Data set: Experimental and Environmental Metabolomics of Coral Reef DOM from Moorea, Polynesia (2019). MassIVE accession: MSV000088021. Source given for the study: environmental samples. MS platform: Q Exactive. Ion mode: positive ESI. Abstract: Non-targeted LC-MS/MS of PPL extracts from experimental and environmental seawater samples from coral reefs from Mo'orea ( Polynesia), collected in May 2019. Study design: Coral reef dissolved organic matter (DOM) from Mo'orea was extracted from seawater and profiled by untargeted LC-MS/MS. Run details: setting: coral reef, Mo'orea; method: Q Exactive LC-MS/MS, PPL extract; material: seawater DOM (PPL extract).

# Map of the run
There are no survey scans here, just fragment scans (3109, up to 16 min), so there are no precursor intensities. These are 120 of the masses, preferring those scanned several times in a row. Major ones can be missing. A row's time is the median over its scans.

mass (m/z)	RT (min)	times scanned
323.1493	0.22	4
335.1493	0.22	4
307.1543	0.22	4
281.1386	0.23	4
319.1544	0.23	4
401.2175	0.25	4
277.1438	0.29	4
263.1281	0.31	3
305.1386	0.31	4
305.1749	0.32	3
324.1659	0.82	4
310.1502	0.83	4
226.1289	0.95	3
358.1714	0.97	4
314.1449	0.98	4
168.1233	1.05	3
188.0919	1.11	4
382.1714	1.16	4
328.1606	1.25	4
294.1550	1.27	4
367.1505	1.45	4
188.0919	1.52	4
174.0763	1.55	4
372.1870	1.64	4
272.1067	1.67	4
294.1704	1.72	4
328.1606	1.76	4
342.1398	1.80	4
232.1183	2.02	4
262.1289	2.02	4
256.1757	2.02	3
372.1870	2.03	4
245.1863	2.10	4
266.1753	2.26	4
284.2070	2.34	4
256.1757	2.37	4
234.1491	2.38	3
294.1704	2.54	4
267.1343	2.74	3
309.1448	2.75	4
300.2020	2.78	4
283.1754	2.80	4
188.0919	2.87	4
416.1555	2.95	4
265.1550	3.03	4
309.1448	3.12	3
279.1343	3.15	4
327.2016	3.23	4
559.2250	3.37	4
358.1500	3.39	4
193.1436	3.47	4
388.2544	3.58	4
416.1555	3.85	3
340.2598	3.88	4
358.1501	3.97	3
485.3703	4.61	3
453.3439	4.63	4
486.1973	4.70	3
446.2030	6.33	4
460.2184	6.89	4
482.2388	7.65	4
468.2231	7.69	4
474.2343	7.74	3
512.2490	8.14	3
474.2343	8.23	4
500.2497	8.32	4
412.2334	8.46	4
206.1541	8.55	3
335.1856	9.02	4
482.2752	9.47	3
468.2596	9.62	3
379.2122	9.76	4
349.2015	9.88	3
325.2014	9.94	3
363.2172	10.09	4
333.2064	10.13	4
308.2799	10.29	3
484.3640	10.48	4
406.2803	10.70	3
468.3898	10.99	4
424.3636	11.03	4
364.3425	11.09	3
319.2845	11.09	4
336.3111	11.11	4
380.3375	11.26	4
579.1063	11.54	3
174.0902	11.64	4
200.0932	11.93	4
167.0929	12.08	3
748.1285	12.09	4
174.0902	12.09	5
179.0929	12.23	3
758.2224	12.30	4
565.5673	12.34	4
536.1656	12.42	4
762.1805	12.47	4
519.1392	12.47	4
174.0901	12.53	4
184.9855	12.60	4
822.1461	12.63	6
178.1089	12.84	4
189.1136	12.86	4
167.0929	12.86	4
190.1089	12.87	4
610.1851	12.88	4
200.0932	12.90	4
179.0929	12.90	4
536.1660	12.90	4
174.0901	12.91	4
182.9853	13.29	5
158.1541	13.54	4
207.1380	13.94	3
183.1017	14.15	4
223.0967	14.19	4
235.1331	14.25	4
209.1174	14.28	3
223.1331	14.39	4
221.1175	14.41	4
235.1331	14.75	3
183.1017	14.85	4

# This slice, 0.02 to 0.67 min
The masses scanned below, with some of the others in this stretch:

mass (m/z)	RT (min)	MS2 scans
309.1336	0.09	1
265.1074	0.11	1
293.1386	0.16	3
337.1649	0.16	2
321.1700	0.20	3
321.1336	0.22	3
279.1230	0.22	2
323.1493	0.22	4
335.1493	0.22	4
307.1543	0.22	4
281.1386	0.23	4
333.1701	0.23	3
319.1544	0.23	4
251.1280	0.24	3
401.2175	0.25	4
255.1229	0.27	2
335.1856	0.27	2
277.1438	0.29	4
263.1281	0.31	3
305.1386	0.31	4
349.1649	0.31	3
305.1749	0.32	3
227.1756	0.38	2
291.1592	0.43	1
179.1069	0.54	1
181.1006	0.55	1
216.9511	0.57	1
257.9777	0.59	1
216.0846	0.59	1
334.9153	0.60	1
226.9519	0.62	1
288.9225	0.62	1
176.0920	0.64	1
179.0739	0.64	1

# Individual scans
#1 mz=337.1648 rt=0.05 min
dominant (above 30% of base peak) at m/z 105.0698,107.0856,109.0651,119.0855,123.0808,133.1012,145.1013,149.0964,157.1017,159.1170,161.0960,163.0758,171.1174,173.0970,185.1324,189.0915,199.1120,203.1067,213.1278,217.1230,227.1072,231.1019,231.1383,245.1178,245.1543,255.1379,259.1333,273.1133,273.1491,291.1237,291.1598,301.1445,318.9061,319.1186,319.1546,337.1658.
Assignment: C18H25O6+; most likely C18H24O6 as [M+H]+. No structure assigned. (p = 0.94).
Peaks: 105.0698 C8H9+; 107.0856 C8H11+; 109.0651 C7H9O+; 119.0855 C9H11+; 123.0808 C8H11O+; 133.1012 C10H13+; 145.1013 C11H13+; 149.0964 C10H13O+; 157.1017 C12H13+; 159.1170 C12H15+; 161.0960 C11H13O+; 163.0758 C10H11O2+; 171.1174 C13H15+; 173.0970 C12H13O+; 185.1324 C14H17+; 189.0915 C12H13O2+; 199.1120 C14H15O+; 203.1067 C13H15O2+; 213.1278 C15H17O+; 217.1230 C14H17O2+; 227.1072 C15H15O2+; 231.1019 C14H15O3+; 231.1383 C15H19O2+; 245.1178 C15H17O3+; 245.1543 C16H21O2+; 255.1379 C17H19O2+; 259.1333 C16H19O3+; 273.1133 C16H17O4+; 273.1491 C17H21O3+; 291.1237 C16H19O5+; 291.1598 C17H23O4+; 301.1445 C18H21O4+; 319.1546 C18H23O5+; 337.1658 precursor

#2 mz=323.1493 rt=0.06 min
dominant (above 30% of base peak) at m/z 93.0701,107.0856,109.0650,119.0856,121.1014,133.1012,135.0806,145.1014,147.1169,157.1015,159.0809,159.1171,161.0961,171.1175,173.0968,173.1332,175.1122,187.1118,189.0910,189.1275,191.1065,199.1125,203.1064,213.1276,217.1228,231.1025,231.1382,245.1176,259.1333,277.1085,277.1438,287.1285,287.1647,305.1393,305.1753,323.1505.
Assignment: C17H23O6+; most likely C17H22O6 as [M+H]+. No structure assigned. (p = 0.90).
Peaks: 93.0701 C7H9+; 107.0856 C8H11+; 109.0650 C7H9O+; 119.0856 C9H11+; 121.1014 C9H13+; 133.1012 C10H13+; 135.0806 C9H11O+; 145.1014 C11H13+; 147.1169 C11H15+; 157.1015 C12H13+; 159.0809 C11H11O+; 159.1171 C12H15+; 161.0961 C11H13O+; 171.1175 C13H15+; 173.0968 C12H13O+; 173.1332 C13H17+; 175.1122 C12H15O+; 187.1118 C13H15O+; 189.0910 C12H13O2+; 189.1275 C13H17O+; 191.1065 C12H15O2+; 199.1125 C14H15O+; 203.1064 C13H15O2+; 213.1276 C15H17O+; 217.1228 C14H17O2+; 231.1025 C14H15O3+; 231.1382 C15H19O2+; 245.1176 C15H17O3+; 259.1333 C16H19O3+; 277.1438 C16H21O4+; 287.1285 C17H19O4+; 305.1393 C17H21O5+; 323.1505 precursor

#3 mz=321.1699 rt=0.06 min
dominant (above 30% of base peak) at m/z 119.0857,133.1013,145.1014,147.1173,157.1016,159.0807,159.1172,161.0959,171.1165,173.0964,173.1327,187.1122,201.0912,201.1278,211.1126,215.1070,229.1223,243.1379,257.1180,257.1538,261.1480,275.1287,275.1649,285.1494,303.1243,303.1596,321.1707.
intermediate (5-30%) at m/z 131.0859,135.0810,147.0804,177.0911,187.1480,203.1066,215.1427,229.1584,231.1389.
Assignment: C18H25O5+; most likely C18H24O5 as [M+H]+. No structure assigned. (p = 0.87).
Peaks: 119.0857 C9H11+; 131.0859 C10H11+; 133.1013 C10H13+; 135.0810 C9H11O+; 145.1014 C11H13+; 147.0804 C10H11O+; 147.1173 C11H15+; 157.1016 C12H13+; 159.0807 C11H11O+; 159.1172 C12H15+; 161.0959 C11H13O+; 171.1165 C13H15+; 173.0964 C12H13O+; 173.1327 C13H17+; 177.0911 C11H13O2+; 187.1122 C13H15O+; 187.1480 C14H19+; 201.0912 C13H13O2+; 201.1278 C14H17O+; 203.1066 C13H15O2+; 211.1126 C15H15O+; 215.1070 C14H15O2+; 215.1427 C15H19O+; 229.1223 C15H17O2+; 229.1584 C16H21O+; 231.1389 C15H19O2+; 243.1379 C16H19O2+; 257.1180 C16H17O3+; 257.1538 C17H21O2+; 261.1480 C16H21O3+; 275.1287 C16H19O4+; 275.1649 C17H23O3+; 285.1494 C18H21O3+; 303.1596 C18H23O4+; 321.1707 precursor

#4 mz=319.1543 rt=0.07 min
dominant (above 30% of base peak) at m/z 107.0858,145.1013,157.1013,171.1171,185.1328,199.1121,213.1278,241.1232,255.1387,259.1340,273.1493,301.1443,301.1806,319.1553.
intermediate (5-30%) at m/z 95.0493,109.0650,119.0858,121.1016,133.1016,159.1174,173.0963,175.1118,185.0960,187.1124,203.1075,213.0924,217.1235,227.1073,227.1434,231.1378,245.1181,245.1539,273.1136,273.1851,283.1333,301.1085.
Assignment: Comes out with scan 1, and the two masses fit one molecule, C18H24O6, as [M+H]+ there and [M+H-H2O]+ here. That would make the ion C18H23O5+.
Peaks: 95.0493 C6H7O+; 107.0858 C8H11+; 109.0650 C7H9O+; 119.0858 C9H11+; 121.1016 C9H13+; 133.1016 C10H13+; 145.1013 C11H13+; 157.1013 C12H13+; 159.1174 C12H15+; 171.1171 C13H15+; 173.0963 C12H13O+; 175.1118 C12H15O+; 185.0960 C13H13O+; 185.1328 C14H17+; 187.1124 C13H15O+; 199.1121 C14H15O+; 203.1075 C13H15O2+; 213.1278 C15H17O+; 217.1235 C14H17O2+; 227.1073 C15H15O2+; 227.1434 C16H19O+; 231.1378 C15H19O2+; 241.1232 C16H17O2+; 245.1181 C15H17O3+; 245.1539 C16H21O2+; 255.1387 C17H19O2+; 259.1340 C16H19O3+; 273.1493 C17H21O3+; 283.1333 C18H19O3+; 301.1443 C18H21O4+; 319.1553 precursor

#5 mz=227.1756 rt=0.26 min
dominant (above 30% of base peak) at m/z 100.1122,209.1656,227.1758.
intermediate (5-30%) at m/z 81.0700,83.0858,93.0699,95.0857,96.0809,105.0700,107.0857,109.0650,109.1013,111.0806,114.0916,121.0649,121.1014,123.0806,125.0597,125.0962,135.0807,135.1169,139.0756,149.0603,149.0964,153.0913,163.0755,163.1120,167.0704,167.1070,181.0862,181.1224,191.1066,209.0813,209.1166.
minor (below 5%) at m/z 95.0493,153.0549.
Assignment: Composition C12H23N2O2+; not identified further. (p = 0.97).
Peaks: 81.0700 C6H9+; 83.0858 C6H11+; 93.0699 C7H9+; 95.0493 C6H7O+; 95.0857 C7H11+; 96.0809 C6H10N+; 100.1122 C6H14N+; 105.0700 C8H9+; 107.0857 C8H11+; 109.0650 C7H9O+; 109.1013 C8H13+; 111.0806 C7H11O+; 114.0916 C6H12NO+; 121.0649 C8H9O+; 121.1014 C9H13+; 123.0806 C8H11O+; 125.0597 C7H9O2+; 125.0962 C8H13O+; 135.0807 C9H11O+; 135.1169 C10H15+; 139.0756 C8H11O2+; 149.0964 C10H13O+; 153.0913 C9H13O2+; 163.1120 C11H15O+; 167.1070 C10H15O2+; 181.1224 C11H17O2+; 209.1656 C12H21N2O+; 227.1758 precursor

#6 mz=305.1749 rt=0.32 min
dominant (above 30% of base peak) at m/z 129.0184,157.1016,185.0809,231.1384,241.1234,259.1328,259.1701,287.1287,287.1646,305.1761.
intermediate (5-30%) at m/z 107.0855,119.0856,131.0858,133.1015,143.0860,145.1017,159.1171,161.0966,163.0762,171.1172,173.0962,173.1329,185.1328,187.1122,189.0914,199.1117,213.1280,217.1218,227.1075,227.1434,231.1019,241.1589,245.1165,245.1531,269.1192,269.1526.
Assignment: Composition C18H25O4+; not identified further. (p = 1.00).
Peaks: 107.0855 C8H11+; 119.0856 C9H11+; 129.0184 C5H5O4+; 131.0858 C10H11+; 133.1015 C10H13+; 143.0860 C11H11+; 145.1017 C11H13+; 157.1016 C12H13+; 159.1171 C12H15+; 161.0966 C11H13O+; 163.0762 C10H11O2+; 171.1172 C13H15+; 173.0962 C12H13O+; 173.1329 C13H17+; 185.0809 C9H13O4+; 185.1328 C14H17+; 187.1122 C13H15O+; 189.0914 C12H13O2+; 199.1117 C14H15O+; 213.1280 C15H17O+; 217.1218 C14H17O2+; 227.1075 C15H15O2+; 227.1434 C16H19O+; 231.1019 C14H15O3+; 231.1384 C15H19O2+; 241.1234 C16H17O2+; 241.1589 C17H21O+; 245.1531 C16H21O2+; 259.1328 C16H19O3+; 259.1701 C17H23O2+; 287.1646 C18H23O3+; 305.1761 precursor

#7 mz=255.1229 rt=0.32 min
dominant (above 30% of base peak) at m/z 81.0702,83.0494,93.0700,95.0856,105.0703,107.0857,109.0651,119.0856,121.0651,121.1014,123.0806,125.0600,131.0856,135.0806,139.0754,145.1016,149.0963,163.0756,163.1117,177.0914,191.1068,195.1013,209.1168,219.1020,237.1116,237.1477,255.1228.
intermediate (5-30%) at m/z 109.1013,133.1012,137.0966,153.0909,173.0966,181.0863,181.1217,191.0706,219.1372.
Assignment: C13H19O5+; most likely C13H18O5 as [M+H]+. No structure assigned. (p = 0.83).
Peaks: 81.0702 C6H9+; 83.0494 C5H7O+; 93.0700 C7H9+; 95.0856 C7H11+; 105.0703 C8H9+; 107.0857 C8H11+; 109.0651 C7H9O+; 109.1013 C8H13+; 119.0856 C9H11+; 121.0651 C8H9O+; 121.1014 C9H13+; 123.0806 C8H11O+; 125.0600 C7H9O2+; 131.0856 C10H11+; 133.1012 C10H13+; 135.0806 C9H11O+; 137.0966 C9H13O+; 139.0754 C8H11O2+; 145.1016 C11H13+; 149.0963 C10H13O+; 153.0909 C9H13O2+; 163.0756 C10H11O2+; 163.1117 C11H15O+; 173.0966 C12H13O+; 177.0914 C11H13O2+; 181.0863 C10H13O3+; 181.1217 C11H17O2+; 191.0706 C11H11O3+; 191.1068 C12H15O2+; 195.1013 C11H15O3+; 209.1168 C12H17O3+; 219.1020 C13H15O3+; 237.1116 C13H17O4+; 255.1228 precursor
Candidates for C13H18O5 [M+H]+, with the chance of each: 30% CC1CCC2CC(=O)OC3OC4CCC1C23OO4; 6% CC12OCCC3OC(=O)CC4CCCC(O1)C43O2; 3% CC12CCC3CCCC4CC(=O)OC(O1)C34OO2; 61% something else

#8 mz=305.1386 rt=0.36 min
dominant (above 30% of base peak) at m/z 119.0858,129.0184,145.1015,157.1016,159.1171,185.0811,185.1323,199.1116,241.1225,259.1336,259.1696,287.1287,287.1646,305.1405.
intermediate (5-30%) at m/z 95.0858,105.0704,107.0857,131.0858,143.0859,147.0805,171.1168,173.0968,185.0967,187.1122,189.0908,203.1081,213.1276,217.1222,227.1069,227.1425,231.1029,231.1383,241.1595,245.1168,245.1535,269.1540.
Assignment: This mass peaks at the same time as that of scan 2, and the two masses fit one molecule, C17H22O6, as [M+H]+ there and [M+H-H2O]+ here. The ion is then C17H21O5+.
Peaks: 95.0858 C7H11+; 105.0704 C8H9+; 107.0857 C8H11+; 119.0858 C9H11+; 129.0184 C5H5O4+; 131.0858 C10H11+; 143.0859 C11H11+; 145.1015 C11H13+; 147.0805 C10H11O+; 157.1016 C12H13+; 159.1171 C12H15+; 171.1168 C13H15+; 173.0968 C12H13O+; 185.0811 C9H13O4+; 185.0967 C13H13O+; 185.1323 C14H17+; 187.1122 C13H15O+; 189.0908 C12H13O2+; 199.1116 C14H15O+; 213.1276 C15H17O+; 217.1222 C14H17O2+; 227.1069 C15H15O2+; 227.1425 C16H19O+; 231.1029 C14H15O3+; 231.1383 C15H19O2+; 241.1225 C16H17O2+; 245.1168 C15H17O3+; 259.1336 C16H19O3+; 287.1287 C17H19O4+; 305.1405 precursor

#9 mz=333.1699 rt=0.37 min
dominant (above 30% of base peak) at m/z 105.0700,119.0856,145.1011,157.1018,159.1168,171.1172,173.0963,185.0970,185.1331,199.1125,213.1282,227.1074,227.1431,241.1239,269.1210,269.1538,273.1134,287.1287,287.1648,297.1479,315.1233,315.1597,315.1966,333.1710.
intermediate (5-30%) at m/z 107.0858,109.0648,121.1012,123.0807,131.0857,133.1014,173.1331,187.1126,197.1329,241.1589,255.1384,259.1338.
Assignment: Composition C19H25O5+; not identified further. (p = 1.00).
Peaks: 105.0700 C8H9+; 107.0858 C8H11+; 109.0648 C7H9O+; 119.0856 C9H11+; 121.1012 C9H13+; 123.0807 C8H11O+; 131.0857 C10H11+; 133.1014 C10H13+; 145.1011 C11H13+; 157.1018 C12H13+; 159.1168 C12H15+; 171.1172 C13H15+; 173.0963 C12H13O+; 173.1331 C13H17+; 185.0970 C13H13O+; 185.1331 C14H17+; 187.1126 C13H15O+; 197.1329 C15H17+; 199.1125 C14H15O+; 213.1282 C15H17O+; 227.1074 C15H15O2+; 227.1431 C16H19O+; 241.1589 C17H21O+; 255.1384 C17H19O2+; 259.1338 C16H19O3+; 269.1538 C18H21O2+; 273.1134 C16H17O4+; 287.1287 C17H19O4+; 287.1648 C18H23O3+; 315.1597 C19H23O4+; 333.1710 precursor

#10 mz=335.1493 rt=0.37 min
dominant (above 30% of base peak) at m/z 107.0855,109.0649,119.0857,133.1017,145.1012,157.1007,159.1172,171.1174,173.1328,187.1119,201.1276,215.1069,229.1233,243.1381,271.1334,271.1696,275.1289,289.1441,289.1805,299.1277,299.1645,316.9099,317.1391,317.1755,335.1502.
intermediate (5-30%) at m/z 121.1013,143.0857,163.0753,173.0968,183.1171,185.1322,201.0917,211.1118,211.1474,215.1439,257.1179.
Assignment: C18H23O6+; most likely C18H22O6 as [M+H]+. No structure assigned. (p = 0.73).
Peaks: 107.0855 C8H11+; 109.0649 C7H9O+; 119.0857 C9H11+; 121.1013 C9H13+; 133.1017 C10H13+; 143.0857 C11H11+; 145.1012 C11H13+; 157.1007 C12H13+; 159.1172 C12H15+; 163.0753 C10H11O2+; 171.1174 C13H15+; 173.0968 C12H13O+; 173.1328 C13H17+; 183.1171 C14H15+; 185.1322 C14H17+; 187.1119 C13H15O+; 201.0917 C13H13O2+; 201.1276 C14H17O+; 211.1118 C15H15O+; 215.1069 C14H15O2+; 215.1439 C15H19O+; 229.1233 C15H17O2+; 243.1381 C16H19O2+; 257.1179 C16H17O3+; 271.1334 C17H19O3+; 275.1289 C16H19O4+; 289.1441 C17H21O4+; 299.1277 C18H19O4+; 317.1391 C18H21O5+; 335.1502 precursor

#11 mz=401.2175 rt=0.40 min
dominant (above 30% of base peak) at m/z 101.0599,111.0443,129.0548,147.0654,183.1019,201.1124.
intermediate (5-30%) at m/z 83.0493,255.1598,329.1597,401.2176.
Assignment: Composition C20H33O8+; not identified further. (p = 1.00). Likely class: Carboxylic acids and derivatives.
Peaks: 83.0493 C5H7O+; 101.0599 C5H9O2+; 111.0443 C6H7O2+; 129.0548 C6H9O3+; 147.0654 C6H11O4+; 183.1019 C10H15O3+; 201.1124 C10H17O4+; 255.1598 C14H23O4+; 329.1597 C16H25O7+; 401.2176 precursor

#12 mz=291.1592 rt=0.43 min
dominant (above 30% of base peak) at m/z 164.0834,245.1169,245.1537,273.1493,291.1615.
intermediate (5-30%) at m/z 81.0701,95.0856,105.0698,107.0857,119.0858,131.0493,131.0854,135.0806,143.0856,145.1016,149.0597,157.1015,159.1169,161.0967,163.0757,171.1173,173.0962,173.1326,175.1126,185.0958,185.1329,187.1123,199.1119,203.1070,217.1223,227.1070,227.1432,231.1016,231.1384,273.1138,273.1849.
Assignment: Composition C17H23O4+; not identified further. (p = 1.00).
Peaks: 81.0701 C6H9+; 95.0856 C7H11+; 105.0698 C8H9+; 107.0857 C8H11+; 119.0858 C9H11+; 131.0493 C9H7O+; 131.0854 C10H11+; 135.0806 C9H11O+; 143.0856 C11H11+; 145.1016 C11H13+; 149.0597 C9H9O2+; 157.1015 C12H13+; 159.1169 C12H15+; 161.0967 C11H13O+; 163.0757 C10H11O2+; 164.0834 C10H12O2+•; 171.1173 C13H15+; 173.0962 C12H13O+; 173.1326 C13H17+; 175.1126 C12H15O+; 185.0958 C13H13O+; 185.1329 C14H17+; 187.1123 C13H15O+; 199.1119 C14H15O+; 203.1070 C13H15O2+; 217.1223 C14H17O2+; 227.1070 C15H15O2+; 227.1432 C16H19O+; 231.1016 C14H15O3+; 231.1384 C15H19O2+; 245.1169 C15H17O3+; 245.1537 C16H21O2+; 273.1493 C17H21O3+; 291.1615 precursor

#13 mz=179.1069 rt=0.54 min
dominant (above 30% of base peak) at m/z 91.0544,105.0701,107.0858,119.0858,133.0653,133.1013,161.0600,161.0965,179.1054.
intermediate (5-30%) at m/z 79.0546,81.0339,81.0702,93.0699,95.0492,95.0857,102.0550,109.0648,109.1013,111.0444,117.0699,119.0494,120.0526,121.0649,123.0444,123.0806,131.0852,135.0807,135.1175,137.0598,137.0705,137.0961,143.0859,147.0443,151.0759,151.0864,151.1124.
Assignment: Composition C11H15O2+; not identified further. (p = 1.00).
Peaks: 79.0546 C6H7+; 81.0339 C5H5O+; 81.0702 C6H9+; 91.0544 C7H7+; 93.0699 C7H9+; 95.0492 C6H7O+; 95.0857 C7H11+; 105.0701 C8H9+; 107.0858 C8H11+; 109.0648 C7H9O+; 109.1013 C8H13+; 111.0444 C6H7O2+; 117.0699 C9H9+; 119.0494 C8H7O+; 119.0858 C9H11+; 121.0649 C8H9O+; 123.0444 C7H7O2+; 123.0806 C8H11O+; 131.0852 C10H11+; 133.0653 C9H9O+; 133.1013 C10H13+; 135.0807 C9H11O+; 135.1175 C10H15+; 137.0598 C8H9O2+; 137.0961 C9H13O+; 143.0859 C11H11+; 151.0759 C9H11O2+; 151.1124 C10H15O+; 161.0965 C11H13O+; 179.1054 precursor

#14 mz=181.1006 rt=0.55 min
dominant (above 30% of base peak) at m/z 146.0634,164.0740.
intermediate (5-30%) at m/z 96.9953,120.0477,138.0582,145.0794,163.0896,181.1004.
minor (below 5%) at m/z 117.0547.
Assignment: C6H17N2O2S+; most likely C6H16N2O2S as [M+H]+. No structure assigned. (p = 0.77).
Peaks: 120.0477 C4H10NOS+; 138.0582 C4H12NO2S+; 145.0794 C6H13N2S+; 146.0634 C6H12NOS+; 163.0896 C6H15N2OS+; 164.0740 C6H14NO2S+; 181.1004 precursor

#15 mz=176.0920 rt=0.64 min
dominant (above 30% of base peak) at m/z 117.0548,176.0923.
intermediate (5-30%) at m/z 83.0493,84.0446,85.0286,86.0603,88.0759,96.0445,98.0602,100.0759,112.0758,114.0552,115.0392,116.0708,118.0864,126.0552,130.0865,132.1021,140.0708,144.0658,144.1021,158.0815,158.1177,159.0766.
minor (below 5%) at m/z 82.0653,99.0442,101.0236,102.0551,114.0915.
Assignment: C7H14NO4+; most likely C7H13NO4 as [M+H]+. No structure assigned. (p = 0.84).
Peaks: 82.0653 C5H8N+; 83.0493 C5H7O+; 84.0446 C4H6NO+; 85.0286 C4H5O2+; 86.0603 C4H8NO+; 88.0759 C4H10NO+; 96.0445 C5H6NO+; 98.0602 C5H8NO+; 99.0442 C5H7O2+; 100.0759 C5H10NO+; 101.0236 C4H5O3+; 102.0551 C4H8NO2+; 112.0758 C6H10NO+; 114.0552 C5H8NO2+; 114.0915 C6H12NO+; 115.0392 C5H7O3+; 116.0708 C5H10NO2+; 117.0548 C5H9O3+; 118.0864 C5H12NO2+; 126.0552 C6H8NO2+; 130.0865 C6H12NO2+; 132.1021 C6H14NO2+; 140.0708 C7H10NO2+; 144.0658 C6H10NO3+; 158.0815 C7H12NO3+; 176.0923 precursor
Candidates for C7H13NO4 [M+H]+, with the chance of each: 14% Calistegin B2, OC1C2CCC(O)(N2)C(O)C1O; 4% 2-(hydroxymethyl)-1-azabicyclo[4.1.0]heptane-3,4,5-triol, OCC1C(O)C(O)C(O)C2CN12; 4% 1-azabicyclo[4.2.0]octane-3,4,5,7-tetrol, OC1CN2CC(O)C2C(O)C1O; 78% something else

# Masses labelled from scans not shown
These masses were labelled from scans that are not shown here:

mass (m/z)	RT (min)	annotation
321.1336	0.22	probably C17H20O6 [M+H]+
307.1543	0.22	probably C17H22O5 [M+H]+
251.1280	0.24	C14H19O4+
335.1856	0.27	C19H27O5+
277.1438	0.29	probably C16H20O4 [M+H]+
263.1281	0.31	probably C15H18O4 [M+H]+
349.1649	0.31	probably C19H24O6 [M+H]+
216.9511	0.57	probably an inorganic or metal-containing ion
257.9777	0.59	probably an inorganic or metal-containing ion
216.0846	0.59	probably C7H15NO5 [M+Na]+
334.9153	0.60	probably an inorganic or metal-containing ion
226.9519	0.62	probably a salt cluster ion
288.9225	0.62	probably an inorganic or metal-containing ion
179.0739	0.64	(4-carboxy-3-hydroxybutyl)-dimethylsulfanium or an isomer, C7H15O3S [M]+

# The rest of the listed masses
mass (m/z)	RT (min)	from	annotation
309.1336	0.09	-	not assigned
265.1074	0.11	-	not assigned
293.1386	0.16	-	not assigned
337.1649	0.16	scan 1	probably C18H24O6 [M+H]+
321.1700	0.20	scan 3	probably C18H24O5 [M+H]+
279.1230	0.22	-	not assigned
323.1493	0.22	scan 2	probably C17H22O6 [M+H]+
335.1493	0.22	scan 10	probably C18H22O6 [M+H]+
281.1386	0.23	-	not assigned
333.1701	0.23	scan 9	C19H25O5+
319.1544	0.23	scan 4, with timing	probably [M+H-H2O]+ of the molecule that gives 337.1649 (C18H24O6)
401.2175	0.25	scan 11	C20H33O8+
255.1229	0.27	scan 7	probably C13H18O5 [M+H]+
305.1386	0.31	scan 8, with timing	probably [M+H-H2O]+ of the molecule that gives 323.1493 (C17H22O6)
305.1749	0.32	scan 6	C18H25O4+
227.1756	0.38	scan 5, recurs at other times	C12H23N2O2+ (perhaps background, or a peak's tail)
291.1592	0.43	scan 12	C17H23O4+
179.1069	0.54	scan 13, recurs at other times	C11H15O2+ (perhaps background, or a peak's tail)
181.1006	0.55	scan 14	probably C6H16N2O2S [M+H]+
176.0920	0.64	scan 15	probably C7H13NO4 [M+H]+

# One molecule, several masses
- At 0.16 min, 2 masses probably come from one molecule, C18H24O6: 337.1649 [M+H]+ and 319.1544 [M+H-H2O]+.
- At 0.22 min, 2 masses probably come from one molecule, C17H22O6: 323.1493 [M+H]+ and 305.1386 [M+H-H2O]+.